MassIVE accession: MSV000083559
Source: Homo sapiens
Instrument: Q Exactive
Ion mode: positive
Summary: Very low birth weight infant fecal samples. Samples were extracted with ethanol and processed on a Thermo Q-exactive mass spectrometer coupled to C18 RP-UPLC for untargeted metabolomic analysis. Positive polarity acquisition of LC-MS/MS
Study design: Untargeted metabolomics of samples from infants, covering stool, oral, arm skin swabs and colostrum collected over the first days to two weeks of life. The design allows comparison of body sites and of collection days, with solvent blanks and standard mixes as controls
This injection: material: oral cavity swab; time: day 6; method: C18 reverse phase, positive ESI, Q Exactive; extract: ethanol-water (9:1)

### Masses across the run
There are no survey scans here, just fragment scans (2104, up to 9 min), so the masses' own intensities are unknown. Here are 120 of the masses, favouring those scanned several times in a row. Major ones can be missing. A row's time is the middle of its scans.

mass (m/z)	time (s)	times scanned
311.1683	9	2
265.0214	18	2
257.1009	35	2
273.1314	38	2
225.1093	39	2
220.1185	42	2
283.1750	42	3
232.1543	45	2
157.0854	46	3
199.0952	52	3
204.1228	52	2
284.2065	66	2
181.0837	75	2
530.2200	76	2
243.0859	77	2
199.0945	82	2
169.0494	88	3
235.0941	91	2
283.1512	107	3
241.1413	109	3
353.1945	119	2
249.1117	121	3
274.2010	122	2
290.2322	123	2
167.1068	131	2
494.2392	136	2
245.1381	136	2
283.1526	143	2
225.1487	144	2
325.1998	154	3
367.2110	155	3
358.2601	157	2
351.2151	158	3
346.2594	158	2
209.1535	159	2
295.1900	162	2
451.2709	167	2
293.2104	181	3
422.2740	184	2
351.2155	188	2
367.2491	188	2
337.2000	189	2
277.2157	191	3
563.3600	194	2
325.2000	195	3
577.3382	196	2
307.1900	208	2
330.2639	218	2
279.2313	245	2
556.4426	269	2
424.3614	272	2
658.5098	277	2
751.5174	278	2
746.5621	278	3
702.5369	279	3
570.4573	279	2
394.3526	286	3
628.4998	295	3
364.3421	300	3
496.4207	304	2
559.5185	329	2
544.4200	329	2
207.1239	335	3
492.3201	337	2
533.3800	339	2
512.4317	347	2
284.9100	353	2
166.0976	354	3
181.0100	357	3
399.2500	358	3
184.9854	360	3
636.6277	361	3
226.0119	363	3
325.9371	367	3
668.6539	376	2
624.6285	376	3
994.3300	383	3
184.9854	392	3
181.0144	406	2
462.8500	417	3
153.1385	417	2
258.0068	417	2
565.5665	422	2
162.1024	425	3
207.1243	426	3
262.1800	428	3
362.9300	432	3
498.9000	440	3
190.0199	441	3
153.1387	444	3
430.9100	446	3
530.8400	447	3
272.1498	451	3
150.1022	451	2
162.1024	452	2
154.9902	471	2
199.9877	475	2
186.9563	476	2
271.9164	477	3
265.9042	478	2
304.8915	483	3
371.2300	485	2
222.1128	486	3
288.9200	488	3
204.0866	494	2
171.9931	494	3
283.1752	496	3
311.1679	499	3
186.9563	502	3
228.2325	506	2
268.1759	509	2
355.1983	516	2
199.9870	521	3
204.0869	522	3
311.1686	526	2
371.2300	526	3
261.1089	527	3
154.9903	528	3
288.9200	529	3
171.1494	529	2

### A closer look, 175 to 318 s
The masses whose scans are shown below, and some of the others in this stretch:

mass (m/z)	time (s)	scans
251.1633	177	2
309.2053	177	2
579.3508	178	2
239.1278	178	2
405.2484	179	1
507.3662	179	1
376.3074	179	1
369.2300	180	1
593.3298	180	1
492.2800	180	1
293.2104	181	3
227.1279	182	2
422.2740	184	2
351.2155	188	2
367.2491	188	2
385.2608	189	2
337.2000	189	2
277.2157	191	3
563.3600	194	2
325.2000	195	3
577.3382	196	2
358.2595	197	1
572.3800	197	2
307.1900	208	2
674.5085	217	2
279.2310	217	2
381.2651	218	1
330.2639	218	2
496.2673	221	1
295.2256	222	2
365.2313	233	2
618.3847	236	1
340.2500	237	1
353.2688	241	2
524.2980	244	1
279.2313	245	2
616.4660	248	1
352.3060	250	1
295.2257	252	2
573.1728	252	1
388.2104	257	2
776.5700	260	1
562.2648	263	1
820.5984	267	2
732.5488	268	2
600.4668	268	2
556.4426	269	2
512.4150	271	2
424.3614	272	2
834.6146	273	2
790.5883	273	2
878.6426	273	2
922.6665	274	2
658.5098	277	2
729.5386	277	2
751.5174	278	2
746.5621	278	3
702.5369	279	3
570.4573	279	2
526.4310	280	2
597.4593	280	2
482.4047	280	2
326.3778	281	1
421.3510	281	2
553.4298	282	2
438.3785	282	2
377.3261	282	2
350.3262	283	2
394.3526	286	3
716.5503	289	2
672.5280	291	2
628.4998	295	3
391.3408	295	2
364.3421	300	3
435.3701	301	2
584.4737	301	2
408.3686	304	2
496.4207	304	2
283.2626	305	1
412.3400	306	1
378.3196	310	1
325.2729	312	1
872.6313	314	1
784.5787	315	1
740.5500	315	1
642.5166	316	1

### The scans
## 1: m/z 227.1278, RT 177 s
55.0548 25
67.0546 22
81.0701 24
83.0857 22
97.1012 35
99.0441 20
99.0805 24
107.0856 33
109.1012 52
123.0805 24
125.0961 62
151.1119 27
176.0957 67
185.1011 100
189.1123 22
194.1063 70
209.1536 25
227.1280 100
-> The ion is C12H19O4+. Possibly formed in the source. Estimated probability 0.99.
Assigned peaks: m/z 55.0548 C4H7+ loss of C8H12O4; m/z 67.0546 C5H7+ loss of C7H12O4; m/z 81.0701 C6H9+ loss of C6H10O4; m/z 83.0857 C6H11+ loss of C6H8O4; m/z 97.1012 C7H13+ loss of C5H6O4; m/z 99.0441 C5H7O2+ loss of C7H12O2; m/z 99.0805 C6H11O+ loss of C6H8O3; m/z 107.0856 C8H11+ loss of C4H8O4; m/z 109.1012 C8H13+ loss of C4H6O4; m/z 123.0805 C8H11O+ loss of C4H8O3; m/z 125.0961 C8H13O+ loss of C4H6O3; m/z 151.1119 C10H15O+ loss of C2H4O3; m/z 189.1123 C9H17O4+ loss of C3H2; m/z 227.1280 C12H19O4+ (precursor)

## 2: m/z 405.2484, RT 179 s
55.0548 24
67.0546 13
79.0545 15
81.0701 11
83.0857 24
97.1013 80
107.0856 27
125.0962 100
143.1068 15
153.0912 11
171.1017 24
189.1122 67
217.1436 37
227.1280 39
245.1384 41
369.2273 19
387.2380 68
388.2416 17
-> Best ion formula, uncertain: C20H37O8+.
Assigned peaks: m/z 55.0548 C4H7+; m/z 67.0546 C5H7+; m/z 79.0545 C6H7+; m/z 81.0701 C6H9+; m/z 83.0857 C6H11+; m/z 97.1013 C7H13+; m/z 107.0856 C8H11+; m/z 125.0962 C8H13O+; m/z 143.1068 C8H15O2+; m/z 153.0912 C9H13O2+; m/z 171.1017 C9H15O3+; m/z 189.1122 C9H17O4+; m/z 217.1436 C11H21O4+ loss of C9H16O4; m/z 227.1280 C12H19O4+ loss of C8H18O4; m/z 245.1384 C12H21O5+ loss of C8H16O3; m/z 369.2273 C20H33O6+ loss of 2 H2O; m/z 387.2380 C20H35O7+ loss of H2O

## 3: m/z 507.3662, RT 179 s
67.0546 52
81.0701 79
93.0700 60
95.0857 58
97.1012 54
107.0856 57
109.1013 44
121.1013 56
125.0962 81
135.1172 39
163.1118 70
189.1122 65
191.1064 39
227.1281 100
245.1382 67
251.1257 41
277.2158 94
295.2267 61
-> Best ion formula, uncertain: C30H51O6+. Estimated probability 0.77.
Assigned peaks: m/z 67.0546 C5H7+; m/z 81.0701 C6H9+; m/z 93.0700 C7H9+; m/z 95.0857 C7H11+; m/z 97.1012 C7H13+; m/z 107.0856 C8H11+; m/z 109.1013 C8H13+; m/z 121.1013 C9H13+; m/z 125.0962 C8H13O+; m/z 135.1172 C10H15+; m/z 163.1118 C11H15O+; m/z 189.1122 C9H17O4+; m/z 191.1064 C12H15O2+; m/z 227.1281 C12H19O4+; m/z 245.1382 C12H21O5+; m/z 277.2158 C18H29O2+; m/z 295.2267 C18H31O3+

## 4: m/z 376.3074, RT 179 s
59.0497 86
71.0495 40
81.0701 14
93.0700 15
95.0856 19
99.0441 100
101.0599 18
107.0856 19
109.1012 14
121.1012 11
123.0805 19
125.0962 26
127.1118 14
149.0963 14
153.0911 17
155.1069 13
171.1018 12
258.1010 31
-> Best ion formula, uncertain: C20H42NO5+. This scan alone may not settle the call. Estimated probability 0.61.
Assigned peaks: m/z 59.0497 C3H7O+; m/z 71.0495 C4H7O+; m/z 81.0701 C6H9+; m/z 93.0700 C7H9+; m/z 95.0856 C7H11+; m/z 99.0441 C5H7O2+; m/z 101.0599 C5H9O2+; m/z 107.0856 C8H11+; m/z 109.1012 C8H13+; m/z 121.1012 C9H13+; m/z 123.0805 C8H11O+; m/z 125.0962 C8H13O+; m/z 127.1118 C8H15O+; m/z 149.0963 C10H13O+; m/z 153.0911 C9H13O2+; m/z 155.1069 C9H15O2+; m/z 171.1018 C9H15O3+

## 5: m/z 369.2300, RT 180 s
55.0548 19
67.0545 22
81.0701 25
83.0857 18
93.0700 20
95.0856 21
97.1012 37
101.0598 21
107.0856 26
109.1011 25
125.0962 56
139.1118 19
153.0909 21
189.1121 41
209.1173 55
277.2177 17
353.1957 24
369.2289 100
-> Small ions: 109.1011 C8H13+, 107.0856 C8H11+, 101.0598 C5H9O2+, 97.1012 C7H13+, 95.0856 C7H11+, 93.0700 C7H9+, 83.0857 C6H11+, 81.0701 C6H9+, 67.0545 C5H7+, 55.0548 C4H7+.

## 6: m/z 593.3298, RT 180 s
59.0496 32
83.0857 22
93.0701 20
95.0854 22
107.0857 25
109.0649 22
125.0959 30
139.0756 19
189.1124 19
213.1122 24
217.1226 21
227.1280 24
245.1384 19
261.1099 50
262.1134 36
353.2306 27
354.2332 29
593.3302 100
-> Small ions: 109.0649 C7H9O+, 107.0857 C8H11+, 95.0854 C7H11+, 93.0701 C7H9+, 83.0857 C6H11+, 59.0496 C3H7O+.

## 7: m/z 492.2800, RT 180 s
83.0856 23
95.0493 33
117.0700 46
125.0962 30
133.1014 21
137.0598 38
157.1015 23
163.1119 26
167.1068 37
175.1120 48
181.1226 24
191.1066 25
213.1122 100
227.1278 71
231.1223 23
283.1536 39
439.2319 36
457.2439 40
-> Best ion formula, uncertain: C23H42NO10+. Estimated probability 0.81.
Assigned peaks: m/z 83.0856 C6H11+; m/z 95.0493 C6H7O+; m/z 117.0700 C9H9+; m/z 125.0962 C8H13O+; m/z 133.1014 C10H13+; m/z 137.0598 C8H9O2+; m/z 157.1015 C12H13+; m/z 163.1119 C11H15O+; m/z 167.1068 C10H15O2+; m/z 175.1120 C12H15O+; m/z 181.1226 C11H17O2+; m/z 191.1066 C12H15O2+; m/z 213.1122 C11H17O4+; m/z 227.1278 C12H19O4+; m/z 231.1223 C11H19O5+; m/z 283.1536 C15H23O5+; m/z 439.2319 C23H35O8+ loss of 2 H2O + NH3; m/z 457.2439 C23H37O9+ loss of H2O + NH3

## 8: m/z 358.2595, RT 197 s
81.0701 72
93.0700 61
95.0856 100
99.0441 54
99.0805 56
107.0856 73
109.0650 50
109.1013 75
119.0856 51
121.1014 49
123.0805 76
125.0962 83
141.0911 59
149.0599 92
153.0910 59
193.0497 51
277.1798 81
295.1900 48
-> Ion C19H36NO5+, likely [M+NH4]+ of C19H32O5; structure open. Estimated probability 0.93.
Assigned peaks: m/z 81.0701 C6H9+; m/z 93.0700 C7H9+; m/z 95.0856 C7H11+; m/z 99.0441 C5H7O2+; m/z 99.0805 C6H11O+; m/z 107.0856 C8H11+; m/z 109.0650 C7H9O+; m/z 109.1013 C8H13+; m/z 119.0856 C9H11+; m/z 121.1014 C9H13+; m/z 123.0805 C8H11O+; m/z 125.0962 C8H13O+; m/z 141.0911 C8H13O2+; m/z 149.0599 C9H9O2+; m/z 153.0910 C9H13O2+; m/z 277.1798 C17H25O3+; m/z 295.1900 C17H27O4+

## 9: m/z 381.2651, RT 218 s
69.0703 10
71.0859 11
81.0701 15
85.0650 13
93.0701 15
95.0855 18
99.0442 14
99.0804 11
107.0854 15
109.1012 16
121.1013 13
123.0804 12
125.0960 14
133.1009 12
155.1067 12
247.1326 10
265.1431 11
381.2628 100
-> Best ion formula, uncertain: C22H37O5+. Estimated probability 0.64.
Assigned peaks: m/z 69.0703 C5H9+; m/z 71.0859 C5H11+; m/z 81.0701 C6H9+; m/z 85.0650 C5H9O+; m/z 93.0701 C7H9+; m/z 95.0855 C7H11+; m/z 99.0442 C5H7O2+; m/z 99.0804 C6H11O+; m/z 107.0854 C8H11+; m/z 109.1012 C8H13+; m/z 121.1013 C9H13+; m/z 123.0804 C8H11O+; m/z 125.0960 C8H13O+; m/z 133.1009 C10H13+; m/z 155.1067 C9H15O2+; m/z 265.1431 C15H21O4+ loss of C7H16O; m/z 381.2628 C22H37O5+ (precursor)

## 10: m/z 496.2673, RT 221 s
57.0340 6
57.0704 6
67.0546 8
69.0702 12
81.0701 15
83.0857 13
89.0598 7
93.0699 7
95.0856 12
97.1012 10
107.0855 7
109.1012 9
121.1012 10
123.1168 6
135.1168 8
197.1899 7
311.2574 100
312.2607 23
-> The ion is C22H43NO9P+. Estimated probability 1.00. Likely class: Glycerophospholipids.
Assigned peaks: m/z 57.0340 C3H5O+; m/z 57.0704 C4H9+; m/z 67.0546 C5H7+; m/z 69.0702 C5H9+; m/z 81.0701 C6H9+; m/z 83.0857 C6H11+; m/z 89.0598 C4H9O2+; m/z 93.0699 C7H9+; m/z 95.0856 C7H11+; m/z 97.1012 C7H13+; m/z 107.0855 C8H11+; m/z 109.1012 C8H13+; m/z 121.1012 C9H13+; m/z 123.1168 C9H15+; m/z 135.1168 C10H15+; m/z 197.1899 C13H25O+; m/z 311.2574 C19H35O3+ loss of C3H8NO6P

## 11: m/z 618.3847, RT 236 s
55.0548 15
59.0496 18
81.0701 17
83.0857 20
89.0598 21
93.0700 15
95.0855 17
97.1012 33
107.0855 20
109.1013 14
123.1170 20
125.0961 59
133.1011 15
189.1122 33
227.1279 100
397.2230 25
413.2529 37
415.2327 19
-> Ion C31H56NO11+, likely [M+NH4]+ of C31H52O11; structure open. Estimated probability 0.94.
Assigned peaks: m/z 55.0548 C4H7+; m/z 59.0496 C3H7O+; m/z 81.0701 C6H9+; m/z 83.0857 C6H11+; m/z 89.0598 C4H9O2+; m/z 93.0700 C7H9+; m/z 95.0855 C7H11+; m/z 97.1012 C7H13+; m/z 107.0855 C8H11+; m/z 109.1013 C8H13+; m/z 123.1170 C9H15+; m/z 125.0961 C8H13O+; m/z 133.1011 C10H13+; m/z 189.1122 C9H17O4+; m/z 227.1279 C12H19O4+; m/z 397.2230 C21H33O7+; m/z 413.2529 C22H37O7+; m/z 415.2327 C21H35O8+

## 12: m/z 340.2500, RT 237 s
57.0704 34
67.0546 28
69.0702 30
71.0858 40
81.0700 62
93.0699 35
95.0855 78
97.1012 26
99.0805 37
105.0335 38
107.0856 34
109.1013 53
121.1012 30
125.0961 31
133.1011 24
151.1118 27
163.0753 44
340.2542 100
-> The ion is C19H34NO4+. Another ion of the same compound would help confirm this. Estimated probability 0.92.
Assigned peaks: m/z 57.0704 C4H9+; m/z 67.0546 C5H7+; m/z 69.0702 C5H9+; m/z 71.0858 C5H11+; m/z 81.0700 C6H9+; m/z 93.0699 C7H9+; m/z 95.0855 C7H11+; m/z 97.1012 C7H13+; m/z 99.0805 C6H11O+; m/z 105.0335 C7H5O+; m/z 107.0856 C8H11+; m/z 109.1013 C8H13+; m/z 121.1012 C9H13+; m/z 125.0961 C8H13O+; m/z 133.1011 C10H13+; m/z 151.1118 C10H15O+ loss of C9H19NO3; m/z 163.0753 C10H11O2+

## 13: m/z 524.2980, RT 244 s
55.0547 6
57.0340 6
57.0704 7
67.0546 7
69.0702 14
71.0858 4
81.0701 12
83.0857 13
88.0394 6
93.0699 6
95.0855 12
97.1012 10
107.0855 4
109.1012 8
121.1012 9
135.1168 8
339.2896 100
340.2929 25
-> The ion is C24H47NO9P+. Estimated probability 1.00. Likely class: Glycerophospholipids.
Assigned peaks: m/z 55.0547 C4H7+; m/z 57.0340 C3H5O+; m/z 57.0704 C4H9+; m/z 67.0546 C5H7+; m/z 69.0702 C5H9+; m/z 81.0701 C6H9+; m/z 83.0857 C6H11+; m/z 88.0394 C3H6NO2+; m/z 93.0699 C7H9+; m/z 95.0855 C7H11+; m/z 97.1012 C7H13+; m/z 107.0855 C8H11+; m/z 109.1012 C8H13+; m/z 121.1012 C9H13+; m/z 135.1168 C10H15+; m/z 339.2896 C21H39O3+ loss of C3H8NO6P

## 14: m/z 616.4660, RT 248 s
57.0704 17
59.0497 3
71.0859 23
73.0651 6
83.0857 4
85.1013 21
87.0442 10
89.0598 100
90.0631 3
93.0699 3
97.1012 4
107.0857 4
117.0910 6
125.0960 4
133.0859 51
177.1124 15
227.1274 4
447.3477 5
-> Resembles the [M+NH4]+ spectrum of Polidocanol (CCCCCCCCCCCCOCCOCCOCCOCCOCCOCCOCCOCCOCCO, m/z 600.4681); the precursor differs by +O. So [M+NH4]+ of C30H62O11. Reads as an extra oxygen (hydroxylated or oxidized form). The scaffold is a hypothesis.
Assigned peaks: m/z 57.0704 C4H9+; m/z 59.0497 C3H7O+; m/z 71.0859 C5H11+; m/z 73.0651 C4H9O+; m/z 83.0857 C6H11+; m/z 85.1013 C6H13+; m/z 87.0442 C4H7O2+; m/z 89.0598 C4H9O2+; m/z 97.1012 C7H13+; m/z 117.0910 C6H13O2+; m/z 133.0859 C6H13O3+; m/z 177.1124 C8H17O4+

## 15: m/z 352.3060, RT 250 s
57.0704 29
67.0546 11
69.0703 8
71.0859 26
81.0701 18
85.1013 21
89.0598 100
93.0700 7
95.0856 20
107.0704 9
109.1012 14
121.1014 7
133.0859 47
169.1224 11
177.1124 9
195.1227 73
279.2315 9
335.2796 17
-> Ion C18H42NO5+, likely [M+NH4]+ of C18H38O5; structure open. Estimated probability 0.98. Likely class: Organooxygen compounds.
Structure candidates for C18H38O5 [M+NH4]+, most likely first: 0.44 2-[2-[2-(2-decoxyethoxy)ethoxy]ethoxy]ethanol, CCCCCCCCCCOCCOCCOCCOCCO; 0.04 2-[2-[2-[2-(8-methylnonoxy)ethoxy]ethoxy]ethoxy]ethanol, CC(C)CCCCCCCOCCOCCOCCOCCO; 0.52 none of these
Assigned peaks: m/z 57.0704 C4H9+; m/z 67.0546 C5H7+; m/z 69.0703 C5H9+; m/z 71.0859 C5H11+; m/z 81.0701 C6H9+; m/z 85.1013 C6H13+; m/z 93.0700 C7H9+; m/z 95.0856 C7H11+; m/z 107.0704 C4H11O3+; m/z 109.1012 C8H13+; m/z 121.1014 C9H13+; m/z 169.1224 C10H17O2+; m/z 195.1227 C8H19O5+ loss of C10H23N; m/z 335.2796 C18H39O5+ loss of NH3

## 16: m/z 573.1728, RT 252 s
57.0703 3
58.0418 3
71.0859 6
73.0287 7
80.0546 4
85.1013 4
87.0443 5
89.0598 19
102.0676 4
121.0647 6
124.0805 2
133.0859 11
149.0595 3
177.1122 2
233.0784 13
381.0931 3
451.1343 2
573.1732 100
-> Ion C30H30NaO10+, likely [M+Na]+ of C30H30O10; structure open. Another ion of the same compound would help confirm this. Estimated probability 0.92.
Assigned peaks: m/z 57.0703 C4H9+; m/z 71.0859 C5H11+; m/z 73.0287 C3H5O2+; m/z 85.1013 C6H13+; m/z 87.0443 C4H7O2+; m/z 89.0598 C4H9O2+; m/z 121.0647 C8H9O+; m/z 133.0859 C6H13O3+; m/z 149.0595 C9H9O2+; m/z 177.1122 C8H17O4+; m/z 233.0784 C11H14NaO4+; m/z 381.0931 C19H18NaO7+ loss of C11H12O3; m/z 451.1343 C23H24NaO8+ loss of C7H6O2; m/z 573.1732 C30H30NaO10+ (precursor)

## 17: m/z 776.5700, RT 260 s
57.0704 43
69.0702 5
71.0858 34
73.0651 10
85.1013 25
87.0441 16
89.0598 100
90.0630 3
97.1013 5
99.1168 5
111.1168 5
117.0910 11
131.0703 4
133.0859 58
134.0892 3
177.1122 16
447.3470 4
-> Ion C38H82NO14+, likely [M+NH4]+ of C38H78O14; structure open. Estimated probability 0.93. Likely class: Organooxygen compounds.
Structure candidates for C38H78O14 [M+NH4]+, most likely first: 0.47 CCCCCCCCCCCCOCCOCCOCCOCCOCCOCCOCCOCCOCCOCCOCCOCCOCCO; 0.53 none of these
Assigned peaks: m/z 57.0704 C4H9+; m/z 69.0702 C5H9+; m/z 71.0858 C5H11+; m/z 73.0651 C4H9O+; m/z 85.1013 C6H13+; m/z 87.0441 C4H7O2+; m/z 89.0598 C4H9O2+; m/z 97.1013 C7H13+; m/z 99.1168 C7H15+; m/z 111.1168 C8H15+; m/z 117.0910 C6H13O2+; m/z 133.0859 C6H13O3+; m/z 177.1122 C8H17O4+

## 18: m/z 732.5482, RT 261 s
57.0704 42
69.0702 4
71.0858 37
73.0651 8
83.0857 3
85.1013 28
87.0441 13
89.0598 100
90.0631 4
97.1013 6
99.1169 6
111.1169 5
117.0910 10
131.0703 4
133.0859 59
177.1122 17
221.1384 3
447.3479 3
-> Ion C36H78NO13+, likely [M+NH4]+ of C36H74O13; structure open. Estimated probability 0.92.
Structure candidates for C36H74O13 [M+NH4]+, most likely first: 0.46 CCCCCCCCCCCCOCCOCCOCCOCCOCCOCCOCCOCCOCCOCCOCCOCCO; 0.54 none of these
Assigned peaks: m/z 57.0704 C4H9+; m/z 69.0702 C5H9+; m/z 71.0858 C5H11+; m/z 73.0651 C4H9O+; m/z 85.1013 C6H13+; m/z 87.0441 C4H7O2+; m/z 89.0598 C4H9O2+; m/z 97.1013 C7H13+; m/z 99.1169 C7H15+; m/z 111.1169 C8H15+; m/z 117.0910 C6H13O2+; m/z 133.0859 C6H13O3+; m/z 177.1122 C8H17O4+

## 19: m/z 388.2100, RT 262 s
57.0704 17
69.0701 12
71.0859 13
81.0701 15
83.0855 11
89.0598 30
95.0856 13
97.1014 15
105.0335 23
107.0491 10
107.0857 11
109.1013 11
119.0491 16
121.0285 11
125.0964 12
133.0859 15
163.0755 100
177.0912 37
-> Ion C22H30NO5+, likely [M+NH4]+ of C22H26O5; structure open. Estimated probability 0.94.
Assigned peaks: m/z 57.0704 C4H9+; m/z 69.0701 C5H9+; m/z 71.0859 C5H11+; m/z 81.0701 C6H9+; m/z 83.0855 C6H11+; m/z 95.0856 C7H11+; m/z 97.1014 C7H13+; m/z 105.0335 C7H5O+; m/z 107.0491 C7H7O+; m/z 107.0857 C8H11+; m/z 109.1013 C8H13+; m/z 119.0491 C8H7O+; m/z 121.0285 C7H5O2+; m/z 125.0964 C8H13O+; m/z 163.0755 C10H11O2+; m/z 177.0912 C11H13O2+

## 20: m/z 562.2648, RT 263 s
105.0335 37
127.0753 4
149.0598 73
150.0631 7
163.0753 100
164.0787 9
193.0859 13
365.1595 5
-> Ion C29H40NO10+, likely [M+NH4]+ of C29H36O10; structure open. Estimated probability 0.90. Likely class: Benzene and substituted derivatives.
Assigned peaks: m/z 105.0335 C7H5O+; m/z 127.0753 C7H11O2+; m/z 149.0598 C9H9O2+; m/z 163.0753 C10H11O2+; m/z 193.0859 C11H13O3+; m/z 365.1595 C19H25O7+ loss of C10H15NO3

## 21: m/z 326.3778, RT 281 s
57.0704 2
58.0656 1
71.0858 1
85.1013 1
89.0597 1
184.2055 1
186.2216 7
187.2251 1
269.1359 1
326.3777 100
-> Didecyl-dimethylammonium, CCCCCCCCCC[N+](C)(C)CCCCCCCCCC or a close isomer (C22H48N, [M]+). Estimated probability 0.95. Likely class: Organonitrogen compounds.
Assigned peaks: m/z 57.0704 C4H9+; m/z 58.0656 C3H8N+; m/z 71.0858 C5H11+; m/z 85.1013 C6H13+; m/z 184.2055 C12H26N+ loss of C10H22; m/z 186.2216 C12H28N+ loss of C10H20; m/z 326.3777 C22H48N+ (precursor)

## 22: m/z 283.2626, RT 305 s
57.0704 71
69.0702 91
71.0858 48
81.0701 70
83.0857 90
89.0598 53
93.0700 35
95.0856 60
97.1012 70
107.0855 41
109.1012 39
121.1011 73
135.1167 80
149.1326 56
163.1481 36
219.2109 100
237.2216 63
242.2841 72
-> [M+H]+ of C18H34O2. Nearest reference: FA 18:1; the fit is partial. The chain is known only by its carbons and double bonds. Compound class: fatty acid.
Assigned peaks: m/z 57.0704 C4H9+; m/z 69.0702 C5H9+; m/z 71.0858 C5H11+; m/z 81.0701 C6H9+; m/z 83.0857 C6H11+; m/z 93.0700 C7H9+; m/z 95.0856 C7H11+ loss of C11H24O2; m/z 97.1012 C7H13+ loss of C11H22O2; m/z 107.0855 C8H11+; m/z 109.1012 C8H13+ loss of C10H22O2; m/z 121.1011 C9H13+; m/z 135.1167 C10H15+; m/z 149.1326 C11H17+; m/z 219.2109 C16H27+

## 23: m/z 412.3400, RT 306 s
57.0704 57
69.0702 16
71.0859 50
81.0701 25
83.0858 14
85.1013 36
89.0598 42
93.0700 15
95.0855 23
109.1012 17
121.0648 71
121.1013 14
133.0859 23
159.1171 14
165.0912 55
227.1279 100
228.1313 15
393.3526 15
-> Ion C24H46NO4+, likely [M+NH4]+ of C24H42O4; structure open. Estimated probability 0.96.
Structure candidates for C24H42O4 [M+NH4]+, most likely first: 0.16 2-[2-(2-dodecoxyethoxy)ethoxy]ethoxybenzene, CCCCCCCCCCCCOCCOCCOCCOc1ccccc1; 0.84 none of these
Assigned peaks: m/z 57.0704 C4H9+; m/z 69.0702 C5H9+; m/z 71.0859 C5H11+; m/z 81.0701 C6H9+; m/z 83.0858 C6H11+; m/z 85.1013 C6H13+; m/z 93.0700 C7H9+; m/z 95.0855 C7H11+; m/z 109.1012 C8H13+; m/z 121.0648 C8H9O+; m/z 121.1013 C9H13+; m/z 159.1171 C12H15+; m/z 165.0912 C10H13O2+; m/z 227.1279 C12H19O4+ loss of C12H27N

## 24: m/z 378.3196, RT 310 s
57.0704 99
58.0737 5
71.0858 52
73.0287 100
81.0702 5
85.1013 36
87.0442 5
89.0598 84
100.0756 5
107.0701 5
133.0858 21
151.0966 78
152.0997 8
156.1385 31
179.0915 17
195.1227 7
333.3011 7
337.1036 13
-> The ion is C20H44NO5+. Estimated probability 0.99.
Assigned peaks: m/z 57.0704 C4H9+; m/z 71.0858 C5H11+; m/z 73.0287 C3H5O2+; m/z 81.0702 C6H9+; m/z 85.1013 C6H13+; m/z 87.0442 C4H7O2+; m/z 107.0701 C4H11O3+; m/z 151.0966 C6H15O4+; m/z 156.1385 C9H18NO+; m/z 179.0915 C7H15O5+ loss of C13H29N; m/z 195.1227 C8H19O5+ loss of C12H25N; m/z 333.3011 C19H41O4+ loss of CH3NO

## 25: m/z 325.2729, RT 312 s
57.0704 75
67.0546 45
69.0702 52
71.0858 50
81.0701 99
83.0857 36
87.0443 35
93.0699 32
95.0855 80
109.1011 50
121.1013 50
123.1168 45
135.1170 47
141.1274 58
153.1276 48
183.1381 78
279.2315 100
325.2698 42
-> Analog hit: 8-hydroxy-8-(3-octyloxiran-2-yl)octanoic acid | CCCCCCCCC1OC1C(O)CCCCCCC(=O)O | [M+H-H2O]+ | delta +28.0313 | +C2H4. Ion formula C20H37O3+. Likely change: C2H4 more (chain two carbons longer, or two methyls). The link is tentative.
Assigned peaks: m/z 57.0704 C4H9+; m/z 67.0546 C5H7+; m/z 69.0702 C5H9+; m/z 71.0858 C5H11+; m/z 81.0701 C6H9+; m/z 83.0857 C6H11+; m/z 93.0699 C7H9+; m/z 95.0855 C7H11+; m/z 109.1011 C8H13+; m/z 121.1013 C9H13+; m/z 123.1168 C9H15+; m/z 135.1170 C10H15+ loss of C10H22O3; m/z 141.1274 C9H17O+ loss of C11H20O2; m/z 153.1276 C10H17O+ loss of C10H20O2; m/z 183.1381 C11H19O2+ loss of C9H18O; m/z 279.2315 C18H31O2+ loss of C2H6O

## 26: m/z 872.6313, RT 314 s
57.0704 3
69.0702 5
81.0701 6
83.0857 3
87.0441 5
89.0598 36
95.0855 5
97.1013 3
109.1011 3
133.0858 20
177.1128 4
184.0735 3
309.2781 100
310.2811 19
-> Ion C44H90NO15+, likely [M+NH4]+ of C44H86O15; structure open. Estimated probability 0.91.
Structure candidates for C44H86O15 [M+NH4]+, most likely first: 0.20 CCCCCCCCC=CCCCCCCCC(=O)OCCOCCOCCOCCOCCOCCOCCOCCOCCOCCOCCOCCOCCO (in silico); 0.80 none of these
Assigned peaks: m/z 69.0702 C5H9+; m/z 81.0701 C6H9+; m/z 87.0441 C4H7O2+; m/z 89.0598 C4H9O2+; m/z 95.0855 C7H11+; m/z 133.0858 C6H13O3+; m/z 177.1128 C8H17O4+; m/z 309.2781 C20H37O2+

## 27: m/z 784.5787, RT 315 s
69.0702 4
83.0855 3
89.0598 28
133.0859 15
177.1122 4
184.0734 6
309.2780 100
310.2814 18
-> Ion C40H82NO13+, likely [M+NH4]+ of C40H78O13; structure open. Estimated probability 0.98.
Structure candidates for C40H78O13 [M+NH4]+, most likely first: 0.20 CCCCCCCCC=CCCCCCCCC(=O)OCCOCCOCCOCCOCCOCCOCCOCCOCCOCCOCCO (in silico); 0.80 none of these
Assigned peaks: m/z 89.0598 C4H9O2+; m/z 133.0859 C6H13O3+; m/z 309.2780 C20H37O2+

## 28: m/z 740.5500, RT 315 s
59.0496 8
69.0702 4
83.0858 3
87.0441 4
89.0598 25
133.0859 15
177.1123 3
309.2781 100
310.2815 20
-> Ion C38H78NO12+, likely [M+NH4]+ of C38H74O12; structure open. Estimated probability 0.99. Likely class: Fatty Acyls.
Structure candidates for C38H74O12 [M+NH4]+, most likely first: 0.22 CCCCCCCCC=CCCCCCCCC(=O)OCCOCCOCCOCCOCCOCCOCCOCCOCCOCCO (in silico); 0.78 none of these
Assigned peaks: m/z 59.0496 C3H7O+; m/z 89.0598 C4H9O2+; m/z 133.0859 C6H13O3+; m/z 309.2781 C20H37O2+

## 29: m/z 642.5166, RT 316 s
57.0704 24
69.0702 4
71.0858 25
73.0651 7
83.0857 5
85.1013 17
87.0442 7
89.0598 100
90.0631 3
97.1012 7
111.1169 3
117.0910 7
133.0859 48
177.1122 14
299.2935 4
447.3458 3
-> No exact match. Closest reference: Polidocanol, CCCCCCCCCCCCOCCOCCOCCOCCOCCOCCOCCOCCOCCO ([M+NH4]+ 600.4681), shifted by +42.0470 (+C3H6). That gives C33H68O10 ([M+NH4]+). Likely change: C3H6 more (longer chain).
Assigned peaks: m/z 57.0704 C4H9+; m/z 69.0702 C5H9+; m/z 71.0858 C5H11+; m/z 73.0651 C4H9O+; m/z 83.0857 C6H11+; m/z 85.1013 C6H13+; m/z 87.0442 C4H7O2+; m/z 89.0598 C4H9O2+; m/z 97.1012 C7H13+; m/z 111.1169 C8H15+; m/z 117.0910 C6H13O2+; m/z 133.0859 C6H13O3+; m/z 177.1122 C8H17O4+; m/z 299.2935 C19H39O2+

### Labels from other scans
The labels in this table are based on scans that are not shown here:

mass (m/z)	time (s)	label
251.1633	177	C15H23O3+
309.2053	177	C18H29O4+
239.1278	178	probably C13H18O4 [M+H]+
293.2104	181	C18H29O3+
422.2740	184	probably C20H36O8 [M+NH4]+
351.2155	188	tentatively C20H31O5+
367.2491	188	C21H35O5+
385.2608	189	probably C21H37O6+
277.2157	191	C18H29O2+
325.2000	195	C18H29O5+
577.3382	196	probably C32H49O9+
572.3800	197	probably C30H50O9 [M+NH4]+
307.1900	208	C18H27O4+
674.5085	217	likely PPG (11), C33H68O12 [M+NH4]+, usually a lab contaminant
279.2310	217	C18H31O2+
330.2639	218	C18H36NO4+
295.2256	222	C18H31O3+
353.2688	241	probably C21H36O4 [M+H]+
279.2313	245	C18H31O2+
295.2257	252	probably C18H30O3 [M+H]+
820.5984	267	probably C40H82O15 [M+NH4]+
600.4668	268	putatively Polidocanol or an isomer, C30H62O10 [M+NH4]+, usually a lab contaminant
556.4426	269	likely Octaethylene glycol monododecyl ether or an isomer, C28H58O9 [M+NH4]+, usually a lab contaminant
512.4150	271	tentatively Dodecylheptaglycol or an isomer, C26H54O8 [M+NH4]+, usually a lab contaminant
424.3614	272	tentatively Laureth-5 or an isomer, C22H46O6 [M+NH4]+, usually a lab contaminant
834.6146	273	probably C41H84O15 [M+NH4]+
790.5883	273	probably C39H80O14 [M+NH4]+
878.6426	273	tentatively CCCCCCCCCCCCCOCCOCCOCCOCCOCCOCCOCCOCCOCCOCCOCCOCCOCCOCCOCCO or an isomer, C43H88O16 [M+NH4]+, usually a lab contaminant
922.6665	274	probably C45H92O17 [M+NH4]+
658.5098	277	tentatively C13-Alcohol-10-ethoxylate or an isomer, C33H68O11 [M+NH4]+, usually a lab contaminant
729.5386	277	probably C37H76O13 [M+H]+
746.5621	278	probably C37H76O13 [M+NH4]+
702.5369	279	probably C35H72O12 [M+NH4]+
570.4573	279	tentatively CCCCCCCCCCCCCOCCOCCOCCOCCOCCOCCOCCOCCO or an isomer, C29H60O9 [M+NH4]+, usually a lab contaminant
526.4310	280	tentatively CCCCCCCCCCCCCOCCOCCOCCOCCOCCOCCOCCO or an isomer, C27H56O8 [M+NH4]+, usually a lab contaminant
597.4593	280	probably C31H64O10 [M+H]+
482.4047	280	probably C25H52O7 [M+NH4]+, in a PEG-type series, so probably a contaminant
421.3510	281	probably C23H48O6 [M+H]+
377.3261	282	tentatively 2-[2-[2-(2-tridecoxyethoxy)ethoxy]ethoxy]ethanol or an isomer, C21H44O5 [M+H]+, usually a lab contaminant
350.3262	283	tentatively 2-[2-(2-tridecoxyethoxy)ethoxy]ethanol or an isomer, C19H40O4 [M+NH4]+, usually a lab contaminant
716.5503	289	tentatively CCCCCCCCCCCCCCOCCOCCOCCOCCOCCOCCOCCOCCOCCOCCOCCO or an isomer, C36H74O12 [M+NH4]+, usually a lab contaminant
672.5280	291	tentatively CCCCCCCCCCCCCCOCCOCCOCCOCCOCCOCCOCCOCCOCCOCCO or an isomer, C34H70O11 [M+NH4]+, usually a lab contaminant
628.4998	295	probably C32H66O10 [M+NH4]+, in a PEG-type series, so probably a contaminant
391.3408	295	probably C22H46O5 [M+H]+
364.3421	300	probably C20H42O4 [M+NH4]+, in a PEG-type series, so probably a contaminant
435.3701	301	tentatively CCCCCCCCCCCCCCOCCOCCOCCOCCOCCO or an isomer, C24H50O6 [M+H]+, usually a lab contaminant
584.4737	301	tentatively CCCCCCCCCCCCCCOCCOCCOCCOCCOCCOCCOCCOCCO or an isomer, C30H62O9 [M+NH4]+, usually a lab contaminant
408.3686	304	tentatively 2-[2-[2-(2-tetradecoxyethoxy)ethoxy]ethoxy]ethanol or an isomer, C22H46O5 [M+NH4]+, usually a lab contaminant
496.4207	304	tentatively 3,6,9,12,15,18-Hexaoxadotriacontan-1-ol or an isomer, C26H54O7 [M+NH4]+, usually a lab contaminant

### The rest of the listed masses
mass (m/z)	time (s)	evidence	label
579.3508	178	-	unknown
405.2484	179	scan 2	tentatively C20H37O8+
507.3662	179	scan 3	tentatively C30H51O6+
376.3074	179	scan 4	tentatively C20H42NO5+
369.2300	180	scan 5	unknown
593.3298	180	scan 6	unknown
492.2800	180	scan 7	tentatively C23H42NO10+
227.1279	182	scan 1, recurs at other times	C12H19O4+ (perhaps background, or a peak's tail)
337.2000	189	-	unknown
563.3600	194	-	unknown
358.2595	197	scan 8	probably C19H32O5 [M+NH4]+
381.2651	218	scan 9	tentatively C22H37O5+
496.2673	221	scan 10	C22H43NO9P+
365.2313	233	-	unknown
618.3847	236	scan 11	probably C31H52O11 [M+NH4]+
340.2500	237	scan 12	probably C19H34NO4+
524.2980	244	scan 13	C24H47NO9P+
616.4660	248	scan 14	probably C30H62O11 [M+NH4]+
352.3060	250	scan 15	probably C18H38O5 [M+NH4]+
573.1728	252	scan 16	probably C30H30O10 [M+Na]+
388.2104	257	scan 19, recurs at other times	probably C22H26O5 [M+NH4]+ (perhaps background, or a peak's tail)
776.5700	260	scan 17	probably C38H78O14 [M+NH4]+
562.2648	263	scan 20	probably C29H36O10 [M+NH4]+
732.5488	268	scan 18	probably C36H74O13 [M+NH4]+
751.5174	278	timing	probably [M+Na]+ of the molecule that gives 746.5621 (C37H76O13)
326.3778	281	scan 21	Didecyl-dimethylammonium or an isomer, C22H48N [M]+, usually a lab contaminant
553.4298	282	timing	probably [M+H]+ of the molecule that gives 570.4573 (tentatively CCCCCCCCCCCCCOCCOCCOCCOCCOCCOCCOCCOCCO or an isomer), usually a lab contaminant
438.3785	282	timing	probably [M+NH4]+ of the molecule that gives 421.3510 (C23H48O6)
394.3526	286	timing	probably [M+NH4]+ of the molecule that gives 377.3261 (C21H44O5), usually a lab contaminant
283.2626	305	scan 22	tentatively FA 18:1 or an isomer, C18H34O2 [M+H]+
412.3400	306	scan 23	probably C24H42O4 [M+NH4]+
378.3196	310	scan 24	C20H44NO5+
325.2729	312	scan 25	C20H37O3+
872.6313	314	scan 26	probably C44H86O15 [M+NH4]+
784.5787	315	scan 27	probably C40H78O13 [M+NH4]+
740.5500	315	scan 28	probably C38H74O12 [M+NH4]+
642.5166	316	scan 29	probably C33H68O10 [M+NH4]+

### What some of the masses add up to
- At 278 s, 2 masses probably come from one molecule, C37H76O13: 746.5621 [M+NH4]+ and 751.5174 [M+Na]+.
- At 279 s, 2 masses probably come from one molecule, tentatively CCCCCCCCCCCCCOCCOCCOCCOCCOCCOCCOCCOCCO or an isomer (C29H60O9), usually a lab contaminant: 570.4573 [M+NH4]+ and 553.4298 [M+H]+.
- At 281 s, 2 masses probably come from one molecule, C23H48O6: 421.3510 [M+H]+ and 438.3785 [M+NH4]+.
- At 282 s, 2 masses probably come from one molecule, tentatively 2-[2-[2-(2-tridecoxyethoxy)ethoxy]ethoxy]ethanol or an isomer (C21H44O5), usually a lab contaminant: 377.3261 [M+H]+ and 394.3526 [M+NH4]+.